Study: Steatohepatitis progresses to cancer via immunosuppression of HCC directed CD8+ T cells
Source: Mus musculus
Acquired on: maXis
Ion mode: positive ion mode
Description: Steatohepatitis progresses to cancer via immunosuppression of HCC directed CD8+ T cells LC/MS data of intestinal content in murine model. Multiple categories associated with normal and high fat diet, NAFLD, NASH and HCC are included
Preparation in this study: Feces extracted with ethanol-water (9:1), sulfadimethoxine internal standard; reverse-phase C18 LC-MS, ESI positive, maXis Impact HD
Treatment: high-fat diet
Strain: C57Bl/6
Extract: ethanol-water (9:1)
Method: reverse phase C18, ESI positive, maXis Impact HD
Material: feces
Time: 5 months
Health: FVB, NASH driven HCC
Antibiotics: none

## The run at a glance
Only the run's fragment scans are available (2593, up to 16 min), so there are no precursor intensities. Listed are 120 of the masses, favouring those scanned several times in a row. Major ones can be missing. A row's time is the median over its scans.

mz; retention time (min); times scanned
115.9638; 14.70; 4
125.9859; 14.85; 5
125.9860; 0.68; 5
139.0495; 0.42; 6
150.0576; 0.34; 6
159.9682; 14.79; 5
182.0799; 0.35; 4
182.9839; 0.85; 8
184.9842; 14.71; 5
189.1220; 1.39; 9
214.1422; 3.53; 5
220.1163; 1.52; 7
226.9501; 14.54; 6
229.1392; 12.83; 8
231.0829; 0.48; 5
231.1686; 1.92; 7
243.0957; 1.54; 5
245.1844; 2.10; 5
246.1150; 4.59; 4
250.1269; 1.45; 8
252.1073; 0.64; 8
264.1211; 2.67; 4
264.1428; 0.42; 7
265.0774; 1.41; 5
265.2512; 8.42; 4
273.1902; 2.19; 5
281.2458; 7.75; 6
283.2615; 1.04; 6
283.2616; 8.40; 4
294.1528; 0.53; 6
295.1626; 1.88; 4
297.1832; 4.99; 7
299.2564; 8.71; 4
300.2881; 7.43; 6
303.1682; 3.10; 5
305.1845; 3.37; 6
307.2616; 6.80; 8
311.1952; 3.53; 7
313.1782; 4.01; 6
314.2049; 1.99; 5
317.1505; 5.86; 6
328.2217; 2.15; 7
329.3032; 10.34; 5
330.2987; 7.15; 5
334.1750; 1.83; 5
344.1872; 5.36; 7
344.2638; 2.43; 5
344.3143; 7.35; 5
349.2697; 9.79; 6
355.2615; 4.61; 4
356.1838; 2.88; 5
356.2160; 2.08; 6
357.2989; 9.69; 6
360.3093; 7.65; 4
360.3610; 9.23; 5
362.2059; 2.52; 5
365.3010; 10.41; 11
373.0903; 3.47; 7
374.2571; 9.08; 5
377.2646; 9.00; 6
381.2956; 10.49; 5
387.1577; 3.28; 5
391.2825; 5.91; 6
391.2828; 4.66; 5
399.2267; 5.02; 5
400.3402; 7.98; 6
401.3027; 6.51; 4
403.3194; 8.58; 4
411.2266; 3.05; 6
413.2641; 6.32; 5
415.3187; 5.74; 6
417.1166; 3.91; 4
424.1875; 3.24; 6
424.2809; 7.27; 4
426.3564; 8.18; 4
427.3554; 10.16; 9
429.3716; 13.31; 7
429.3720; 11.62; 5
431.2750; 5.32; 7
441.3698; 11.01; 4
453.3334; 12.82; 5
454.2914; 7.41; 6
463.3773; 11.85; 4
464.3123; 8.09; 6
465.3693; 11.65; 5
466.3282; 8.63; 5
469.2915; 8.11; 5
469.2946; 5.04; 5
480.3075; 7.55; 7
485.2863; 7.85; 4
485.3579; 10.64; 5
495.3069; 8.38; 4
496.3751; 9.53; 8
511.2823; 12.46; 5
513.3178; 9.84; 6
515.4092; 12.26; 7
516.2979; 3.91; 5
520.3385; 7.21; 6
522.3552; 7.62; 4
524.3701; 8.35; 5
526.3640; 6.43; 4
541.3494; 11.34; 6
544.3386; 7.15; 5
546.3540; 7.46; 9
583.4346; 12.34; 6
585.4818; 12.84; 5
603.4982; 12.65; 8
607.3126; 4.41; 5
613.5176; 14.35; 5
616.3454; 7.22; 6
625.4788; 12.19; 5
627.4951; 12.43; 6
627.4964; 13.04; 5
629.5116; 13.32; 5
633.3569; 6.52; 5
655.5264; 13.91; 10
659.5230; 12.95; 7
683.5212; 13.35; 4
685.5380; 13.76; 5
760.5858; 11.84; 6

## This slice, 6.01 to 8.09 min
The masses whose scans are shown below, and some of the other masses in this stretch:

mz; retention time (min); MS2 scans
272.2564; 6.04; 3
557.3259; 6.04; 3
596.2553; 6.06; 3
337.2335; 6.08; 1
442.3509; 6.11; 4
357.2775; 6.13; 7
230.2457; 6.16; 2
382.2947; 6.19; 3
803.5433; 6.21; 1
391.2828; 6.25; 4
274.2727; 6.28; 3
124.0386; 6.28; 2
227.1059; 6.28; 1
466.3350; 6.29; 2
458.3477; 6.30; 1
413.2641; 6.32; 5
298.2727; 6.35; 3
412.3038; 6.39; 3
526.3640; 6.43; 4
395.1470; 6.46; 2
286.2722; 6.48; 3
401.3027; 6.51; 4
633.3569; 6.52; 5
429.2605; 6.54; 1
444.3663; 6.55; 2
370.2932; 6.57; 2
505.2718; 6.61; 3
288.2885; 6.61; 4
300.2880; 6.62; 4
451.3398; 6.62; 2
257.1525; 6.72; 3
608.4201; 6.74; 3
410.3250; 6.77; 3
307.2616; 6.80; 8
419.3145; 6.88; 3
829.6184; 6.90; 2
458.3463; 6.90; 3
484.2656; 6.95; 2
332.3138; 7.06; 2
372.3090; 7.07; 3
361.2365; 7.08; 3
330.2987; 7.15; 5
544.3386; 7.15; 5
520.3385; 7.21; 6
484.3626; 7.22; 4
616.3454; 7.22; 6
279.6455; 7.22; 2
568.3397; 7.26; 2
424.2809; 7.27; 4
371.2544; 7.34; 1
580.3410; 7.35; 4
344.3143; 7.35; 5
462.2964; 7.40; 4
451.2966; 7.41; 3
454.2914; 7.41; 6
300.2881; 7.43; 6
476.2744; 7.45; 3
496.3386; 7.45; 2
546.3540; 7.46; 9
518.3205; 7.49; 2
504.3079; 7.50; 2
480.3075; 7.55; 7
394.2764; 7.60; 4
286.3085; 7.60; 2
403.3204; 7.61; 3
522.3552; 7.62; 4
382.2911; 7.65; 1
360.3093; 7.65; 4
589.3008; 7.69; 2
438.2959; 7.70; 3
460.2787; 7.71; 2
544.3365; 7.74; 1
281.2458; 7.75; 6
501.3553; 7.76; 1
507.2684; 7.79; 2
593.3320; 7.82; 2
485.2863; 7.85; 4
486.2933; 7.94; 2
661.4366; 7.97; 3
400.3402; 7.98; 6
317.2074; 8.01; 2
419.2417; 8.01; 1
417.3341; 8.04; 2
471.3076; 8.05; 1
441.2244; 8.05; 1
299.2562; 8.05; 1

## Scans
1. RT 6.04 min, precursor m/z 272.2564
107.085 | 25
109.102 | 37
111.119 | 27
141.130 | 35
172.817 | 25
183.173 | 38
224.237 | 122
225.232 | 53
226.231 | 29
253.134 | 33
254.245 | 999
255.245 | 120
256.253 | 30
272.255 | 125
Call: Ion formula C16H34NO2+; adduct and structure open. This scan alone may not settle the call. (p = 0.95).
Assigned peaks:
272.255: precursor
254.245: C16H32NO+ (H2O lost)
224.237: C15H30N+ (CH4O2 lost)

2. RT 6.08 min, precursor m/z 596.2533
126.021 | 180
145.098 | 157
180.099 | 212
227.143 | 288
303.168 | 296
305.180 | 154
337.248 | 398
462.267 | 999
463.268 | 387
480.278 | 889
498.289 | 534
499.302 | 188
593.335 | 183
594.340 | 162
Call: Best ion formula, uncertain: C26H46NO10S2+. (p = 0.57).
Chance of each structure for C26H45NO10S2 [M+H]+:
3-Sulfocholyltaurine, CC(CCC(=O)NCCS(=O)(=O)O)C1CCC2C3C(O)CC4CC(OS(=O)(=O)O)CCC4(C)C3CC(O)C12C (0.14)
CC(CCC(=O)NCCS(=O)(=O)O)C1CCC2C3C(OS(=O)(=O)O)CC4CC(O)CCC4(C)C3CC(O)C12C (0.05)
none of these (0.81)
Assigned peaks:
498.289: C26H44NO6S+ (H2O4S lost)
337.248: C24H33O+
126.021: C2H8NO3S+

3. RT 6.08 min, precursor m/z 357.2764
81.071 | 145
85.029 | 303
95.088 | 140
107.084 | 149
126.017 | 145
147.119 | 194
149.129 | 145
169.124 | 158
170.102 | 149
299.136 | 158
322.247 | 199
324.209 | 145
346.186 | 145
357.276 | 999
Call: Best ion formula, uncertain: C24H37O2+. This scan alone may not settle the call. Much of the strong signal is not assigned to this ion.

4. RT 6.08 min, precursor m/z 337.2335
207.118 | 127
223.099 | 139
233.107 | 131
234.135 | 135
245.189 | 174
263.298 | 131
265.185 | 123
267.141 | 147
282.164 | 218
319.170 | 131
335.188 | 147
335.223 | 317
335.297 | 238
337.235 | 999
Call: Ion formula C18H34NaO4+; adduct and structure open. This ion alone may not settle the call. Much of the strong signal is not assigned to this ion.

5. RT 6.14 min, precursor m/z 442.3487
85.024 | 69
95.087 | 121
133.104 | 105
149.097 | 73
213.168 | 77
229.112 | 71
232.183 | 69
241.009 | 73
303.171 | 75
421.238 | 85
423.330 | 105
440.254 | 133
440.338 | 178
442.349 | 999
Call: Best ion formula, uncertain: C25H48NO5+. This scan alone may not settle the call.

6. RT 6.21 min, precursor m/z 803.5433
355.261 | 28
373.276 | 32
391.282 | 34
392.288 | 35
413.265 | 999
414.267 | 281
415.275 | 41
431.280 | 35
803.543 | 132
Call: Ion formula C48H76NaO8+; adduct and structure open. (p = 1.00).
Assigned peaks:
803.543: precursor
415.275: C24H40NaO4+

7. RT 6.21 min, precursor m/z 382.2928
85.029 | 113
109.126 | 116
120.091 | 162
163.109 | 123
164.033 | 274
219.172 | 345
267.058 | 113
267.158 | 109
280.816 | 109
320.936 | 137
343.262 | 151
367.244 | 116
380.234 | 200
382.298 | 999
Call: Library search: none. No formula scored well. Fragments with one fitting formula: 85.029 C4H5O2+.

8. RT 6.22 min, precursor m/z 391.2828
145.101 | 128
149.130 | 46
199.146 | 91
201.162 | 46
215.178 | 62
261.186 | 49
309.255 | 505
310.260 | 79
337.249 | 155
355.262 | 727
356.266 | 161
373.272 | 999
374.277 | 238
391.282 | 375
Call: [M+H]+, C24H38O4, CC(CCC(=O)O)C1CCC2C3CCC4CC(O)CCC4(C)C3CC(=O)C12C, 12-Ketolithocholic acid [level 2].
Assigned peaks:
391.282: precursor
373.272: C24H37O3+ (H2O lost)
355.262: C24H35O2+ (2 H2O lost)
337.249: C24H33O+ (3 H2O lost)
309.255: C23H33+
261.186: C17H25O2+ (C7H14O2 lost)
215.178: C16H23+ (C8H16O4 lost)
201.162: C15H21+ (C9H18O4 lost)
199.146: C15H19+ (C9H20O4 lost)
149.130: C11H17+
145.101: C11H13+

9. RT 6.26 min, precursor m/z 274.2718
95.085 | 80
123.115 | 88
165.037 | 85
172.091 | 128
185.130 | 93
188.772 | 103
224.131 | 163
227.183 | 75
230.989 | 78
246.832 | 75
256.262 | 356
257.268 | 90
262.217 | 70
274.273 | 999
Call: Ion formula C16H36NO2+; adduct and structure open. This scan alone may not settle the call.

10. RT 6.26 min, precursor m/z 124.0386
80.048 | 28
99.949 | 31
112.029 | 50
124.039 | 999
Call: Best ion formula, uncertain: C6H6NO2+.

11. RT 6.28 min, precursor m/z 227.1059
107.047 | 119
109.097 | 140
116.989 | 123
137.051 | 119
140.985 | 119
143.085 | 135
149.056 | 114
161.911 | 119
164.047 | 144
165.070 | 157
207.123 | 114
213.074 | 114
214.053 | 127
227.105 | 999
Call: Ion formula C15H15O2+; adduct and structure open. This scan alone may not settle the call.

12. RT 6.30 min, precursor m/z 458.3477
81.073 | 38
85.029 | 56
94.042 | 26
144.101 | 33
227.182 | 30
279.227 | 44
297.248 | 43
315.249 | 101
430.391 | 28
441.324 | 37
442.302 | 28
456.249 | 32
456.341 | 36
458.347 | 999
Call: Lipid: CAR 18:1;O2 (C25H47NO6, [M+H]+).
Assigned peaks:
458.347: precursor
315.249: C18H35O4+ (C7H13NO2 lost)
279.227: C18H31O2+ (C7H17NO4 lost)
144.101: C7H14NO2+
85.029: C4H5O2+

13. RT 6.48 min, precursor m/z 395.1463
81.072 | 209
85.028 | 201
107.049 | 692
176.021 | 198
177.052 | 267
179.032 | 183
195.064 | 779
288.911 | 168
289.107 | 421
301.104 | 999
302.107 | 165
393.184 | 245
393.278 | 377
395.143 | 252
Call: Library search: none. No formula scored well. Fragments with one fitting formula: 85.028 C4H5O2+.

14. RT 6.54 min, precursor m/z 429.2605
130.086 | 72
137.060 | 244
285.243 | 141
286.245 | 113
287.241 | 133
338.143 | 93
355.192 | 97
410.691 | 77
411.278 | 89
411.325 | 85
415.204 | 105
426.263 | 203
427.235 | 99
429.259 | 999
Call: Ion formula C24H38NaO5+; adduct and structure open. This ion alone may not settle the call.

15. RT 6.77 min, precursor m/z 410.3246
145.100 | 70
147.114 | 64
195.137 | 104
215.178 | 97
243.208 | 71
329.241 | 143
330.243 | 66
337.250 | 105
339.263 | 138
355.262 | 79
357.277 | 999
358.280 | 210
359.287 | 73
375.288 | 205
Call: Ion formula C24H44NO4+; adduct and structure open. (p = 0.98).
Chance of each structure for C24H40O4 [M+NH4]+:
ChenoDeoxyCholic acid, CC(CCC(=O)O)C1CCC2C3C(O)CC4CC(O)CCC4(C)C3CCC12C (0.07)
Hyodeoxycholic acid, CC(CCC(=O)O)C1CCC2C3CC(O)C4CC(O)CCC4(C)C3CCC12C (0.05)
Deoxycholic acid, CC(CCC(=O)O)C1CCC2C3CCC4CC(O)CCC4(C)C3CC(O)C12C (0.03)
none of these (0.85)
Assigned peaks:
375.288: C24H39O3+ (H2O + NH3 lost)
357.277: C24H37O2+ (2 H2O + NH3 lost)
339.263: C24H35O+
215.178: C16H23+
195.137: C12H19O2+
145.100: C11H13+

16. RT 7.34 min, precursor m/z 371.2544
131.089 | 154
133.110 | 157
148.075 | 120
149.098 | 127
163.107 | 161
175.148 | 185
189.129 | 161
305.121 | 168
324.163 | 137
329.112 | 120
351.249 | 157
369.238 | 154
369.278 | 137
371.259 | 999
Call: Best ion formula, uncertain: C24H35O3+. This scan alone may not settle the call. Much of the strong signal is not assigned to this ion.

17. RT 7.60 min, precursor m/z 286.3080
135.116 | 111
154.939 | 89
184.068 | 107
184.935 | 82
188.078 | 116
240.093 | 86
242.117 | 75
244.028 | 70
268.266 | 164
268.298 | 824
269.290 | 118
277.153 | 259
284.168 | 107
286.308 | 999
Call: Best ion formula, uncertain: C18H40NO+. This scan alone may not settle the call.

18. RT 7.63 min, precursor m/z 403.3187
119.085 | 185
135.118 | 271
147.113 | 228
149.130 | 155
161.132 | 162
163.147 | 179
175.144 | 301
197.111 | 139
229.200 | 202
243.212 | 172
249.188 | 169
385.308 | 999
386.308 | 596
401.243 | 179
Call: Best ion formula, uncertain: C26H43O3+.

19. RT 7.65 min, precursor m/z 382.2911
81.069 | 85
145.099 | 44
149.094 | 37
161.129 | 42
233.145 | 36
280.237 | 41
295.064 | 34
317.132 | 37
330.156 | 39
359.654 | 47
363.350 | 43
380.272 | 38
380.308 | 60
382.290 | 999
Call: Ion formula C20H41NNaO4+; adduct and structure open. This ion alone may not settle the call.

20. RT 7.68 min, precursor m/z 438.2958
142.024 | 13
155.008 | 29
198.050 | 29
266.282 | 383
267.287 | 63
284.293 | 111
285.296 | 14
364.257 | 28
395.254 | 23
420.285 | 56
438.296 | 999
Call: C21H44NO6P, [M+H]+: LPE O-16:1 or an isomer (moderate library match).
Assigned peaks:
438.296: precursor
420.285: C21H43NO5P+ (H2O lost)
364.257: C18H39NO4P+ (C3H6O2 lost)
284.293: C18H38NO+ (C3H7O5P lost)
266.282: C18H36N+ (C3H9O6P lost)
198.050: C5H13NO5P+
155.008: C3H8O5P+
142.024: C2H9NO4P+

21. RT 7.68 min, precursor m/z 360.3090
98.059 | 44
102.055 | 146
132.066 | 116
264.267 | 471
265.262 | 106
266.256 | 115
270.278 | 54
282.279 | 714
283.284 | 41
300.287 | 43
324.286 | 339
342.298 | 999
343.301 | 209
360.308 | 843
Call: A weak lead: Cer 20:0;O3, C20H41NO4, [M+H]+. (p = 0.63).
Assigned peaks:
360.308: precursor
342.298: C20H40NO3+ (H2O lost)
324.286: C20H38NO2+ (2 H2O lost)
300.287: C18H38NO2+ (C2H4O2 lost)
282.279: C18H36NO+ (C2H6O3 lost)
270.278: C17H36NO+ (C3H6O3 lost)
264.267: C18H34N+
132.066: C5H10NO3+
102.055: C4H8NO2+
98.059: C5H8NO+

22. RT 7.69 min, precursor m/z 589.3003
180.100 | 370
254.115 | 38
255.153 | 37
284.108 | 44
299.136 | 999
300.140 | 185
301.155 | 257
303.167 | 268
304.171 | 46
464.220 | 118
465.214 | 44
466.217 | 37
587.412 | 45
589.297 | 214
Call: Tentatively C=CC1=C(C)C(Cc2[nH]c(Cc3[nH]c(C=C4NC(=O)C(C)=C4CC)c(C)c3CCC(=O)O)c(CCC(=O)O)c2C)NC1=O or a related isomer (C33H40N4O6, [M+H]+). (p = 0.50).
Assigned peaks:
589.297: precursor
299.136: C17H19N2O3+
284.108: C20H14NO+
180.100: C10H14NO2+

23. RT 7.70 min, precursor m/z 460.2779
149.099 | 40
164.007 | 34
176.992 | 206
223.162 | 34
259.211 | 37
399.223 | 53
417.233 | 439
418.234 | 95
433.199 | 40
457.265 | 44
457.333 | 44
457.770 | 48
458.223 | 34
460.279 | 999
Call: Elutes with scan 20, and together they fit one molecule, C21H44NO6P, as [M+H]+ there and [M+Na]+ here. A weak lead: LPE O-16:1, C21H44NO6P, [M+Na]+. (p = 0.58).
Assigned peaks:
460.279: precursor
417.233: C19H39NaO6P+ (C2H5N lost)
399.223: C19H37NaO5P+ (C2H7NO lost)
164.007: C2H8NNaO4P+

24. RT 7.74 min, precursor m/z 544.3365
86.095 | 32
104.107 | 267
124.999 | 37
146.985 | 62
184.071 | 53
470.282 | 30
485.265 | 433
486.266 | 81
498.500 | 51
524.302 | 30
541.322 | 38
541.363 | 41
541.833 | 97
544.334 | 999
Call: A weak lead: LPC 18:1, C26H52NO7P, [M+Na]+. (p = 0.65).
Assigned peaks:
544.334: precursor
485.265: C23H43NaO7P+ (C3H9N lost)
146.985: C4H4O4P+
104.107: C5H14NO+
86.095: C5H12N+

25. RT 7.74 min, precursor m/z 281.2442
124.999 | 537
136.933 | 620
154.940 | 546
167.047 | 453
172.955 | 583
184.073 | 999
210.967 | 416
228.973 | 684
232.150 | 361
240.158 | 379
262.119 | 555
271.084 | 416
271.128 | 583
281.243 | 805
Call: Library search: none. No formula scored well.

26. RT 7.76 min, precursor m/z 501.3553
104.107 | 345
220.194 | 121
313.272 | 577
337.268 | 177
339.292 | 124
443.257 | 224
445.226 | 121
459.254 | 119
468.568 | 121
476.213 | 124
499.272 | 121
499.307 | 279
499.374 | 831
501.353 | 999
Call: Best ion formula, uncertain: C29H50NaO5+. This ion alone may not settle the call.

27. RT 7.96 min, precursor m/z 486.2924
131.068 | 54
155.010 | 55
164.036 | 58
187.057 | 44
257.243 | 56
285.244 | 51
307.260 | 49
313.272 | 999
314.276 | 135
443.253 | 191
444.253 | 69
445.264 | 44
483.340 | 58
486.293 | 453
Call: A weak lead: LPE O-18:2, C23H46NO6P, [M+Na]+. This scan alone may not settle the call. (p = 0.57).
Assigned peaks:
486.293: precursor
443.253: C21H41NaO6P+ (C2H5N lost)
313.272: C19H37O3+ (C4H9NNaO3P lost)
131.068: C6H11O3+

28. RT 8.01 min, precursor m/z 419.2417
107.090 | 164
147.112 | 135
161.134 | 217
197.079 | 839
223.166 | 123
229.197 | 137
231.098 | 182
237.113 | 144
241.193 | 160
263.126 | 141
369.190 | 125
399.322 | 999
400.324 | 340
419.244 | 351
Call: Best ion formula, uncertain: C24H35O6+. This scan alone may not settle the call.

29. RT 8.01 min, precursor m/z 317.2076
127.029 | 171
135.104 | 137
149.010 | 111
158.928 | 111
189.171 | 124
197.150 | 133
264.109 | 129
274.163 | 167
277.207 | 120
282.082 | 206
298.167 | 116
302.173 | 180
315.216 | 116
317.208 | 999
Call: Ion formula C18H30NaO3+; adduct and structure open. This ion alone may not settle the call. Much of the strong signal is not assigned to this ion.

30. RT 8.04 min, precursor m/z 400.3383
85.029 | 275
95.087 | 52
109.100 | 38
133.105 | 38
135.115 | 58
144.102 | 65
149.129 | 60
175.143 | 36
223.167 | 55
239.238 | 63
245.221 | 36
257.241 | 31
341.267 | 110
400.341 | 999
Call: Best ion formula, uncertain: C23H46NO4+. (p = 0.56).
Assigned peaks:
400.341: precursor
341.267: C20H37O4+ (C3H9N lost)
144.102: C7H14NO2+
135.115: C10H15+
109.100: C8H13+
85.029: C4H5O2+

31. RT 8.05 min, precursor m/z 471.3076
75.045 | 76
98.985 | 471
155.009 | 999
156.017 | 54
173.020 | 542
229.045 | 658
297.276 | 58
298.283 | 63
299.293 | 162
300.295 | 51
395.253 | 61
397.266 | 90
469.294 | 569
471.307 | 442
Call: A weak lead: LPG O-16:0, C22H47O8P, [M+H]+. (p = 0.61).
Assigned peaks:
471.307: precursor
397.266: C19H42O6P+ (C3H6O2 lost)
395.253: C19H40O6P+ (C3H8O2 lost)
299.293: C19H39O2+ (C3H9O6P lost)
297.276: C19H37O2+
229.045: C6H14O7P+
173.020: C3H10O6P+
155.009: C3H8O5P+
98.985: H4O4P+

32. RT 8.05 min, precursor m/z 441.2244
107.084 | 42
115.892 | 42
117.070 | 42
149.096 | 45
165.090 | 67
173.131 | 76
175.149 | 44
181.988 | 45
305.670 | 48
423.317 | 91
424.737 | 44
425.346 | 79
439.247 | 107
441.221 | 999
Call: Best ion formula, uncertain: C24H34NaO6+. This scan alone may not settle the call.

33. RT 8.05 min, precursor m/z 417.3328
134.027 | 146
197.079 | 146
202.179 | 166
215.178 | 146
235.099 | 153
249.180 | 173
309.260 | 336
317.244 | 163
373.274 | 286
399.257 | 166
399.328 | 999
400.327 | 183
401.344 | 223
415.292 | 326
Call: Ion formula C27H45O3+; adduct and structure open. This scan alone may not settle the call.

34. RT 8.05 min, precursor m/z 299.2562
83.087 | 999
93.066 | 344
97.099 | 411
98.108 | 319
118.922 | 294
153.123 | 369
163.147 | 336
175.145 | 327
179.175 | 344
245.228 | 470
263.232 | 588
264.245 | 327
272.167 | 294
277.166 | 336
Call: Best ion formula, uncertain: C18H35O3+. Much of the strong signal is not assigned to this ion.

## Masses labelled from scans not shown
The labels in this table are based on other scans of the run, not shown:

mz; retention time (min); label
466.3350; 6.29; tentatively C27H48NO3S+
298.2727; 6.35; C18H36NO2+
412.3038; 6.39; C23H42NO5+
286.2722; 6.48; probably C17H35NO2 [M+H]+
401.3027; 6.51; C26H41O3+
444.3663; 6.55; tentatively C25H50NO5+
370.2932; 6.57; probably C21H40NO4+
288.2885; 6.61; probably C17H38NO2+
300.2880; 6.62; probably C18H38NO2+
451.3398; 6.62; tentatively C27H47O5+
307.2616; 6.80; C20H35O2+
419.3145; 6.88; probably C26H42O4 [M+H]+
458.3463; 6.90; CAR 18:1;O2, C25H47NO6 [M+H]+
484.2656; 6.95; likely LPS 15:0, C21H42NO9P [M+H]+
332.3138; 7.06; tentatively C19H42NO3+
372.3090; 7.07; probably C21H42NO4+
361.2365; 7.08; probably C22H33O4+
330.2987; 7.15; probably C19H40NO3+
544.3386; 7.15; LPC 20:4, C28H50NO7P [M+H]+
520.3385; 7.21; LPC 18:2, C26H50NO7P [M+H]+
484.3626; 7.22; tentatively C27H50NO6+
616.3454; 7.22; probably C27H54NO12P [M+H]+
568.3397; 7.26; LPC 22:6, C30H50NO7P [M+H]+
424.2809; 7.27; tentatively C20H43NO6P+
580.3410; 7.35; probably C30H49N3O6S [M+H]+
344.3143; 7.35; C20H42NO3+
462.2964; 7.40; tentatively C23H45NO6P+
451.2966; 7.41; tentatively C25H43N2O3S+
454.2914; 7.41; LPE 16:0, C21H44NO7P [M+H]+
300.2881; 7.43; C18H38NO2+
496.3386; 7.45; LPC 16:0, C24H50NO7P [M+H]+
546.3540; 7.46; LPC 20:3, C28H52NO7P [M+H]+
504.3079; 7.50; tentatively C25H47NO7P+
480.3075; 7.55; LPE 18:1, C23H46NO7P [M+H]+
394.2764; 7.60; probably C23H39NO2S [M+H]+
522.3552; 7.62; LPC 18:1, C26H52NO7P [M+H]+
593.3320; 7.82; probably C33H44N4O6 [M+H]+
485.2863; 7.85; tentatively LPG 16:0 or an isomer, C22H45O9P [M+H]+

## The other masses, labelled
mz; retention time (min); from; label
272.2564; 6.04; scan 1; probably C16H34NO2+
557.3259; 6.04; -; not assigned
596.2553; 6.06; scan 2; tentatively C26H46NO10S2+
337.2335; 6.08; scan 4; probably C18H34NaO4+ (the spectrum may be mixed)
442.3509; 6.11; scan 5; tentatively C25H48NO5+
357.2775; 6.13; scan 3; tentatively C24H37O2+ (the spectrum may be mixed)
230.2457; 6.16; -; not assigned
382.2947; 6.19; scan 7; not assigned
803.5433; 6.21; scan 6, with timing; probably [2M+Na]+ of the molecule that gives 391.2828 (putatively 12-Ketolithocholic acid)
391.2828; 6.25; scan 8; putatively 12-Ketolithocholic acid, C24H38O4 [M+H]+
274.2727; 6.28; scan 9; probably C16H36NO2+
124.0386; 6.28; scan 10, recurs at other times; tentatively C6H6NO2+ (perhaps background, or a peak's tail)
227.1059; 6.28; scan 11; probably C15H15O2+
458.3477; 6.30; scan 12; CAR 18:1;O2, C25H47NO6 [M+H]+
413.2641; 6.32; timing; probably [M+Na]+ of the molecule that gives 391.2828 (putatively 12-Ketolithocholic acid)
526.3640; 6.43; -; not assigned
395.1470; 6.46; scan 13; not assigned
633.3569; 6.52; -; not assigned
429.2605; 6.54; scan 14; probably C24H38NaO5+
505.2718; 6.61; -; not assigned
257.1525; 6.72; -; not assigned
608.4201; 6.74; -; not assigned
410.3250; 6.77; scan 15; C24H44NO4+
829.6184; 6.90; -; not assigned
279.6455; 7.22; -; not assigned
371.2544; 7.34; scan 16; tentatively C24H35O3+ (the spectrum may be mixed)
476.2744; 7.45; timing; probably [M+Na]+ of the molecule that gives 454.2914 (LPE 16:0)
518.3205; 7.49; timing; probably [M+Na]+ of the molecule that gives 496.3386 (LPC 16:0)
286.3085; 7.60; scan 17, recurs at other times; tentatively C18H40NO+ (perhaps background, or a peak's tail)
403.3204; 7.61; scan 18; tentatively C26H43O3+
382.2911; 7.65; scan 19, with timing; probably [M+Na]+ of the molecule that gives 360.3093 (tentatively Cer 20:0;O3)
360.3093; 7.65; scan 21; tentatively Cer 20:0;O3, C20H41NO4 [M+H]+
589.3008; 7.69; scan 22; tentatively C=CC1=C(C)C(Cc2[nH]c(Cc3[nH]c(C=C4NC(=O)C(C)=C4CC)c(C)c3CCC(=O)O)c(CCC(=O)O)c2C)NC1=O or an isomer, C33H40N4O6 [M+H]+
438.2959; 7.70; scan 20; tentatively LPE O-16:1 or an isomer, C21H44NO6P [M+H]+
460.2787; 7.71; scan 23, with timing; probably [M+Na]+ of the molecule that gives 438.2959 (tentatively LPE O-16:1 or an isomer)
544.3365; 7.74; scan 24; tentatively LPC 18:1, C26H52NO7P [M+Na]+
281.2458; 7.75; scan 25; not assigned
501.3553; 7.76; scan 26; tentatively C29H50NaO5+
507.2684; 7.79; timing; probably [M+Na]+ of the molecule that gives 485.2863 (tentatively LPG 16:0 or an isomer)
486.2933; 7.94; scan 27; tentatively LPE O-18:2, C23H46NO6P [M+Na]+
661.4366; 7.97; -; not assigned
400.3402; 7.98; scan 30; tentatively C23H46NO4+
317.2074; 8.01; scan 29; probably C18H30NaO3+ (the spectrum may be mixed)
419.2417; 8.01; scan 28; tentatively C24H35O6+
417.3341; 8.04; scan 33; probably C27H45O3+
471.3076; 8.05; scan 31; tentatively LPG O-16:0, C22H47O8P [M+H]+
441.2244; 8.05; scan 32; tentatively C24H34NaO6+
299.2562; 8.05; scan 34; tentatively C18H35O3+ (the spectrum may be mixed)

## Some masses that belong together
- At 6.25 min, 3 masses probably come from one molecule, putatively 12-Ketolithocholic acid (C24H38O4): 391.2828 [M+H]+, 413.2641 [M+Na]+ and 803.5433 [2M+Na]+.
- At 7.41 min, 2 masses probably come from one molecule, LPE 16:0 (C21H44NO7P): 454.2914 [M+H]+ and 476.2744 [M+Na]+.
- At 7.45 min, 2 masses probably come from one molecule, LPC 16:0 (C24H50NO7P): 496.3386 [M+H]+ and 518.3205 [M+Na]+.
- At 7.65 min, 2 masses probably come from one molecule, tentatively Cer 20:0;O3 (C20H41NO4): 360.3093 [M+H]+ and 382.2911 [M+Na]+.
- At 7.70 min, 2 masses probably come from one molecule, tentatively LPE O-16:1 or an isomer (C21H44NO6P): 438.2959 [M+H]+ and 460.2787 [M+Na]+.
- At 7.85 min, 2 masses probably come from one molecule, tentatively LPG 16:0 or an isomer (C22H45O9P): 485.2863 [M+H]+ and 507.2684 [M+Na]+.